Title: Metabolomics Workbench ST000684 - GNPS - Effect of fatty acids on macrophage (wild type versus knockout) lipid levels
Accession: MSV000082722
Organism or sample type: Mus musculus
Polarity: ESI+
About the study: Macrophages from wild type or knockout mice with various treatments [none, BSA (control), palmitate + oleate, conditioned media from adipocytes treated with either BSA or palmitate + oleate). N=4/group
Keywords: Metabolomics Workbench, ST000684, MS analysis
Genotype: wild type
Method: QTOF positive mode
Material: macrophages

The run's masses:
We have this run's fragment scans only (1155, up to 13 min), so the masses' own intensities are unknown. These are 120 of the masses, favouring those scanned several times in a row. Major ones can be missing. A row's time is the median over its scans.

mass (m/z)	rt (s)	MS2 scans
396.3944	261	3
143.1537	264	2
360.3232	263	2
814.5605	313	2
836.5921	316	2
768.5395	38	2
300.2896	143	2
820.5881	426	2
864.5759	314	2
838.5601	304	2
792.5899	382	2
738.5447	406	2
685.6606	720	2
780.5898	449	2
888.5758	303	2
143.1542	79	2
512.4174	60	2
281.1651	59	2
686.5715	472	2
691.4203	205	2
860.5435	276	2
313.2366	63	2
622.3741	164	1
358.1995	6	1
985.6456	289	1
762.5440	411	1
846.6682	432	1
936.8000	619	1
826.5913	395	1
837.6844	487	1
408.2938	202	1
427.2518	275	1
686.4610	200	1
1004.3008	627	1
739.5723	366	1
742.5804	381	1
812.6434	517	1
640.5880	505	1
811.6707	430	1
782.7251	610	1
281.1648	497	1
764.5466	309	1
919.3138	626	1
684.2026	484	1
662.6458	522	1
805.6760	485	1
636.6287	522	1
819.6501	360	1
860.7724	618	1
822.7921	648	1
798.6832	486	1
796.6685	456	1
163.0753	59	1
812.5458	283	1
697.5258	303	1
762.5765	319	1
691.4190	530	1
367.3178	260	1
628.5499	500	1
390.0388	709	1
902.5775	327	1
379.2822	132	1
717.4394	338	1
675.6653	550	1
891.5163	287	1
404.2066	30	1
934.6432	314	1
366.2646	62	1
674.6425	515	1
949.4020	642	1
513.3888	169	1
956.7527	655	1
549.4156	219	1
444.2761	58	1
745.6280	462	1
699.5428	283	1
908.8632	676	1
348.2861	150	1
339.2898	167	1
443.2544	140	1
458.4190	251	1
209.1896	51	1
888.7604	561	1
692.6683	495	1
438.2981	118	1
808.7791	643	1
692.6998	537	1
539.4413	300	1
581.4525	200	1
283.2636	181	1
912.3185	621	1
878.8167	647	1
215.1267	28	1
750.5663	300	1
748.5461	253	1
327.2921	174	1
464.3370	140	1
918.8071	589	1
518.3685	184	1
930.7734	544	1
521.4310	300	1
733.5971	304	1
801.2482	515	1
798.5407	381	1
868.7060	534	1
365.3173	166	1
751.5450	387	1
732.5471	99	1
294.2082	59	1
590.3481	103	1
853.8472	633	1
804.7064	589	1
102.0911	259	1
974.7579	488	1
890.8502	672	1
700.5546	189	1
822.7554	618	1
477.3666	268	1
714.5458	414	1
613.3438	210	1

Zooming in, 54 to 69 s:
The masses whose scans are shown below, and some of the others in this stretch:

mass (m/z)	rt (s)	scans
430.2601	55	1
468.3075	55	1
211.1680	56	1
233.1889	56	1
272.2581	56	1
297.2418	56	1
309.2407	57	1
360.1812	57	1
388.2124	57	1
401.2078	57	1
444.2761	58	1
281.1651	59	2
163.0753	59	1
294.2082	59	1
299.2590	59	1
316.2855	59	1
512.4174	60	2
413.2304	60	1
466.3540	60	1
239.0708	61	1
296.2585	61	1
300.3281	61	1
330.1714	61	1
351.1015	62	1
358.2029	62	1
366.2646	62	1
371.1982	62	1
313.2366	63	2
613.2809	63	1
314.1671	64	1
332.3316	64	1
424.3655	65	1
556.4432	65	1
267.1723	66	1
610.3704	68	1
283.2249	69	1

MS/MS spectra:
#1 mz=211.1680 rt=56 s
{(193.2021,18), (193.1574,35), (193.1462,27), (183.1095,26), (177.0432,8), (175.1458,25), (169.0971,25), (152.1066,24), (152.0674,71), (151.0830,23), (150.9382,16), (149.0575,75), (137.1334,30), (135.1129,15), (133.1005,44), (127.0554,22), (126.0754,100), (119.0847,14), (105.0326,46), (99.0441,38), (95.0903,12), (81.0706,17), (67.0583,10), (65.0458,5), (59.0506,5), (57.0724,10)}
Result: Losses from the precursor: H2O to 193.1574, 2 H2O to 175.1458. Small ions: 99.0441 C5H7O2+. Formula: undetermined. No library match.

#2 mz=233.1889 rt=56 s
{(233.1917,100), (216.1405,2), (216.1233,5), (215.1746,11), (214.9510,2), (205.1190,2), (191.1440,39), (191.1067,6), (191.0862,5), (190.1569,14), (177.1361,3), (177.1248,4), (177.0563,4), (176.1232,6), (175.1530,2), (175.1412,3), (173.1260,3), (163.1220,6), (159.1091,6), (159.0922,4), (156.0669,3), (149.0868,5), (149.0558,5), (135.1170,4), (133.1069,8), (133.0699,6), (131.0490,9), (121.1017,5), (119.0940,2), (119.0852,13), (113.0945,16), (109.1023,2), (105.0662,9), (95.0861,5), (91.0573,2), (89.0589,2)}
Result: Losses from the precursor: C4H8 to 177.1248. Small ions: 163.1220 C10H15N2+, 135.1170 C10H15+, 121.1017 C9H13+, 119.0852 C9H11+, 95.0861 C7H11+. Formula: undetermined. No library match.

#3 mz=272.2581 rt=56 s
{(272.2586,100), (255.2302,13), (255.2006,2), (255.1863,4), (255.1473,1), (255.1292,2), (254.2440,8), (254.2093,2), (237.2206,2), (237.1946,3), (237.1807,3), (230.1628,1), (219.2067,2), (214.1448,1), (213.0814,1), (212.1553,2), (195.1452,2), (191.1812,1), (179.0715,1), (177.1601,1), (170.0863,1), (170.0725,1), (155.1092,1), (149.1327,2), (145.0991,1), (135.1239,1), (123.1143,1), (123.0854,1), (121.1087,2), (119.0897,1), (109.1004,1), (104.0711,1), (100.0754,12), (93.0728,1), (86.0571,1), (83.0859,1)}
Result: Tentative composition C16H34NO2+.

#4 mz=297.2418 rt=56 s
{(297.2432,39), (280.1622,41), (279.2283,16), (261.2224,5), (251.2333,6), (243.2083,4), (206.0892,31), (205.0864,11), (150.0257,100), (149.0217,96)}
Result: Tentative composition C18H33O3+. Another ion of the same compound would help confirm this. Much of the strong signal is not assigned to this ion.

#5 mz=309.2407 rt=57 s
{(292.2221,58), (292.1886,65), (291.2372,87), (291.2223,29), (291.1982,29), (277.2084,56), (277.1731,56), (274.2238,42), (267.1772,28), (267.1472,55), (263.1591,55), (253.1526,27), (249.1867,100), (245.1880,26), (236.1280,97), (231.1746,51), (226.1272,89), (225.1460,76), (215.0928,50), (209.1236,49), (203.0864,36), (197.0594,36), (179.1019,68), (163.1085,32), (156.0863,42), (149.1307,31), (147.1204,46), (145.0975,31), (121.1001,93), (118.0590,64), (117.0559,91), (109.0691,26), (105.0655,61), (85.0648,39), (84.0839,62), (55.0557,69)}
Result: Small ions: 105.0655 C3H9N2O2+, 85.0648 C5H9O+. Formula: undetermined. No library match.

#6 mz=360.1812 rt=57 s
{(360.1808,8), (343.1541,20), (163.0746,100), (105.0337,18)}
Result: Tentatively Di(propylene glycol) dibenzoate, CC(COCC(C)OC(=O)c1ccccc1)OC(=O)c1ccccc1 or a related isomer (C20H22O5, [M+NH4]+).
Structure candidates for C20H22O5 [M+NH4]+, most likely first:
  Di(propylene glycol) dibenzoate, CC(COCC(C)OC(=O)c1ccccc1)OC(=O)c1ccccc1, p=0.40
  3-(3-benzoyloxypropoxy)propyl benzoate, O=C(OCCCOCCCOC(=O)c1ccccc1)c1ccccc1, p=0.08
  2-(2-benzoyloxypropoxy)propyl benzoate, CC(COC(=O)c1ccccc1)OCC(C)OC(=O)c1ccccc1, p=0.04
  2-(1-benzoyloxypropan-2-yloxy)propyl benzoate, CC(COC(=O)c1ccccc1)OC(C)COC(=O)c1ccccc1, p=0.03
  not listed, p=0.45
Peaks:
  m/z 105.0337 C7H5O+
  m/z 163.0746 C10H11O2+ (C10H15NO3 lost)
  m/z 343.1541 C20H23O5+ (NH3 lost)
  m/z 360.1808 precursor

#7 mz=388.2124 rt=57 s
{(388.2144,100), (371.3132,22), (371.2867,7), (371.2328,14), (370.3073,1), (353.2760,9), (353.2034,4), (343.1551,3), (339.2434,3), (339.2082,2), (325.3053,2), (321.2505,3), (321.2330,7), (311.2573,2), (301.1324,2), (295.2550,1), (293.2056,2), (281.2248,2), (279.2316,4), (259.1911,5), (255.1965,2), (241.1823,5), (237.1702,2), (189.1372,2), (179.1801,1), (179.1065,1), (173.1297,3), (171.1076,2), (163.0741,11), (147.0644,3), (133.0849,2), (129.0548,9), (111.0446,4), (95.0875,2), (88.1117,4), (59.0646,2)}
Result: Losses from the precursor: C2H7N to 343.1551. Small ions: 129.0548 C6H9O3+, 111.0446 C6H7O2+, 88.1117 C5H14N+. Formula: undetermined. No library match.

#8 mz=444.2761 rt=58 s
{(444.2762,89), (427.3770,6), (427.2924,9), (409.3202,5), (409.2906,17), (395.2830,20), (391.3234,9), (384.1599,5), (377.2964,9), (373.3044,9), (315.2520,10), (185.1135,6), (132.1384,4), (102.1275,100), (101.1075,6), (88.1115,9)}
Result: Small ions: 102.1275 C6H16N+, 101.1075 C5H13N2+, 88.1115 C5H14N+. Formula: undetermined. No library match.

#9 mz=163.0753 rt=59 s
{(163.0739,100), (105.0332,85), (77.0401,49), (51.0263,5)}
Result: Tentative composition C10H11O2+. A better scan would help confirm this.
Structure candidates for C10H10O2 [M+H]+, most likely first:
  Benzoylacetone, CC(=O)CC(=O)c1ccccc1, p=0.26
  not listed, p=0.74
Peaks:
  m/z 105.0332 C7H5O+ (C3H6O lost)
  m/z 163.0739 precursor

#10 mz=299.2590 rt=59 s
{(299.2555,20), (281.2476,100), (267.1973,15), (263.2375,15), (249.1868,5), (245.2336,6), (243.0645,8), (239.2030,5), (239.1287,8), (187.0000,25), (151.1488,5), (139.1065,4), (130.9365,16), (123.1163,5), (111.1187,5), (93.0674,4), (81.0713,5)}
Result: Ion C18H35O3+, likely [M+H]+ of C18H34O3; structure open. A better scan would help confirm this.
Structure candidates for C18H34O3 [M+H]+, most likely first:
  FA 18:1+1O, CCCCCCCCC1OC1CCCCCCCC(=O)O, p=0.25
  4-Oxooctadecanoic acid, CCCCCCCCCCCCCCC(=O)CCC(=O)O, p=0.05
  12-Oxooctadecanoic acid, CCCCCCC(=O)CCCCCCCCCCC(=O)O, p=0.03
  10-Oxooctadecanoic acid, CCCCCCCCC(=O)CCCCCCCCC(=O)O, p=0.03
  not listed, p=0.64
Peaks:
  m/z 123.1163 C9H15+ (C9H20O3 lost)
  m/z 151.1488 C11H19+ (C7H16O3 lost)
  m/z 263.2375 C18H31O+ (2 H2O lost)
  m/z 281.2476 C18H33O2+ (H2O lost)
  m/z 299.2555 precursor

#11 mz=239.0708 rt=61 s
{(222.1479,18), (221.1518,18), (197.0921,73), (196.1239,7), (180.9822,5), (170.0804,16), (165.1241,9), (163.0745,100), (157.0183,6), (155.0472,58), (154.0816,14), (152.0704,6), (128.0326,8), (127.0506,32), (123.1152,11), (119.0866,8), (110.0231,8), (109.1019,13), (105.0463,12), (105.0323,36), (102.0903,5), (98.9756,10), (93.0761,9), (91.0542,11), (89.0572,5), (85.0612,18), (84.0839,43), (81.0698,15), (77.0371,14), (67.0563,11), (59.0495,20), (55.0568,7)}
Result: Tentative composition C15H11O3+. The call may need more than this one scan.

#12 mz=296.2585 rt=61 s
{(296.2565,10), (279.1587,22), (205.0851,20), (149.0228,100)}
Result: Tentative composition C18H34NO2+. Another ion of the same compound would help confirm this. Much of the strong signal is not assigned to this ion.

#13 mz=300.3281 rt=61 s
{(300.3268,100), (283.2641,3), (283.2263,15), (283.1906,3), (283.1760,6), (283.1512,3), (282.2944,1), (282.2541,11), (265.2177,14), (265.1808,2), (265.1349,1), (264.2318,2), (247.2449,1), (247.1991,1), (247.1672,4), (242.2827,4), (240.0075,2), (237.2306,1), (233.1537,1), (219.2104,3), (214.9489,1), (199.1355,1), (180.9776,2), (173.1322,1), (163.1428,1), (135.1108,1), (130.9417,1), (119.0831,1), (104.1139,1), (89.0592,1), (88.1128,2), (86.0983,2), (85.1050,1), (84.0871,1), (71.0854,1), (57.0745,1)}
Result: Small ions: 89.0592 C4H9O2+, 88.1128 C5H14N+, 71.0854 C5H11+. Formula: undetermined. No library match.

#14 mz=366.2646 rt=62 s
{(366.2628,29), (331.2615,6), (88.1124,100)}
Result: Tentative composition C21H36NO4+.
Structure candidates for C21H35NO4 [M+H]+, most likely first:
  CCCCCCCCCCCCNC(Cc1ccc(O)c(O)c1)C(=O)O, p=0.05
  not listed, p=0.95
Peaks:
  m/z 88.1124 C5H14N+
  m/z 366.2628 precursor

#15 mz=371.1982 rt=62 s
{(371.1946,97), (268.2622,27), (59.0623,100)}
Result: Tentative composition C21H27N2O4+. Another ion of the same compound would help confirm this. Much of the strong signal is not assigned to this ion.

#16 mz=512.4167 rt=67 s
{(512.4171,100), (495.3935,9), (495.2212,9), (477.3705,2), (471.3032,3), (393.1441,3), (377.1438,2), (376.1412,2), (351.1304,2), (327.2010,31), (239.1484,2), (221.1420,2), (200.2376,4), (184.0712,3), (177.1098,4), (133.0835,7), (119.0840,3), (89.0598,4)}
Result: Ion C26H58NO8+, likely [M+NH4]+ of C26H54O8; structure open. Class: Organooxygen compounds. A better scan would help confirm this.
Structure candidates for C26H54O8 [M+NH4]+, most likely first:
  Dodecylheptaglycol, CCCCCCCCCCCCOCCOCCOCCOCCOCCOCCOCCO, p=0.31
  CCCCCCCCCCC(C)OCCOCCOCCOCCOCCOCCOCCO (in silico), p=0.04
  not listed, p=0.65
Peaks:
  m/z 89.0598 C4H9O2+
  m/z 200.2376 C13H30N+
  m/z 239.1484 C10H23O6+
  m/z 327.2010 C14H31O8+ (C12H27N lost)
  m/z 512.4171 precursor

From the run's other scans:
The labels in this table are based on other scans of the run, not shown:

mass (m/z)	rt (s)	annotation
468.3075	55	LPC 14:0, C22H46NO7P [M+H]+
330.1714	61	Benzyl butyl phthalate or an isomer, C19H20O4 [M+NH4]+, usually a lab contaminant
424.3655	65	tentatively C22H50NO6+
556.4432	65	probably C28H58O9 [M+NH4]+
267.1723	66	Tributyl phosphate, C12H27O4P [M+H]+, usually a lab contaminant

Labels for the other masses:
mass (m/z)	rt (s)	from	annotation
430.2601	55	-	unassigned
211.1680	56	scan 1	unassigned
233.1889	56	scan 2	unassigned
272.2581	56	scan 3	tentatively C16H34NO2+
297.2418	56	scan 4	tentatively C18H33O3+ (the spectrum may be mixed)
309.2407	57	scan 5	unassigned
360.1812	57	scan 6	tentatively Di(propylene glycol) dibenzoate or an isomer, C20H22O5 [M+NH4]+, usually a lab contaminant
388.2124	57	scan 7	unassigned
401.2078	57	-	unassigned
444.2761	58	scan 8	unassigned
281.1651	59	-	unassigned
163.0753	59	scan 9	tentatively C10H11O2+
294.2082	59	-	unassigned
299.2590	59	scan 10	probably C18H34O3 [M+H]+
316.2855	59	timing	probably [M+NH4]+ of the molecule that gives 299.2590 (C18H34O3)
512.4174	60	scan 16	probably C26H54O8 [M+NH4]+
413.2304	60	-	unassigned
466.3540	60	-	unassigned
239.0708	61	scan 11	tentatively C15H11O3+
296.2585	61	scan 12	tentatively C18H34NO2+ (the spectrum may be mixed)
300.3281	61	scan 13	unassigned
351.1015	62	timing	probably [M+K]+ of the molecule that gives 330.1714 (Benzyl butyl phthalate or an isomer), usually a lab contaminant
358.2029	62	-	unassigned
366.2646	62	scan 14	tentatively C21H36NO4+
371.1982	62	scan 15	tentatively C21H27N2O4+ (the spectrum may be mixed)
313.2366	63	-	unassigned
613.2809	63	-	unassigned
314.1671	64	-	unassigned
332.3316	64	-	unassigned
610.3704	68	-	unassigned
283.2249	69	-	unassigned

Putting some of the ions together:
- At 59 s, 2 masses probably come from one molecule, C18H34O3: 299.2590 [M+H]+ and 316.2855 [M+NH4]+.
- At 61 s, 2 masses probably come from one molecule, Benzyl butyl phthalate or an isomer (C19H20O4), usually a lab contaminant: 330.1714 [M+NH4]+ and 351.1015 [M+K]+.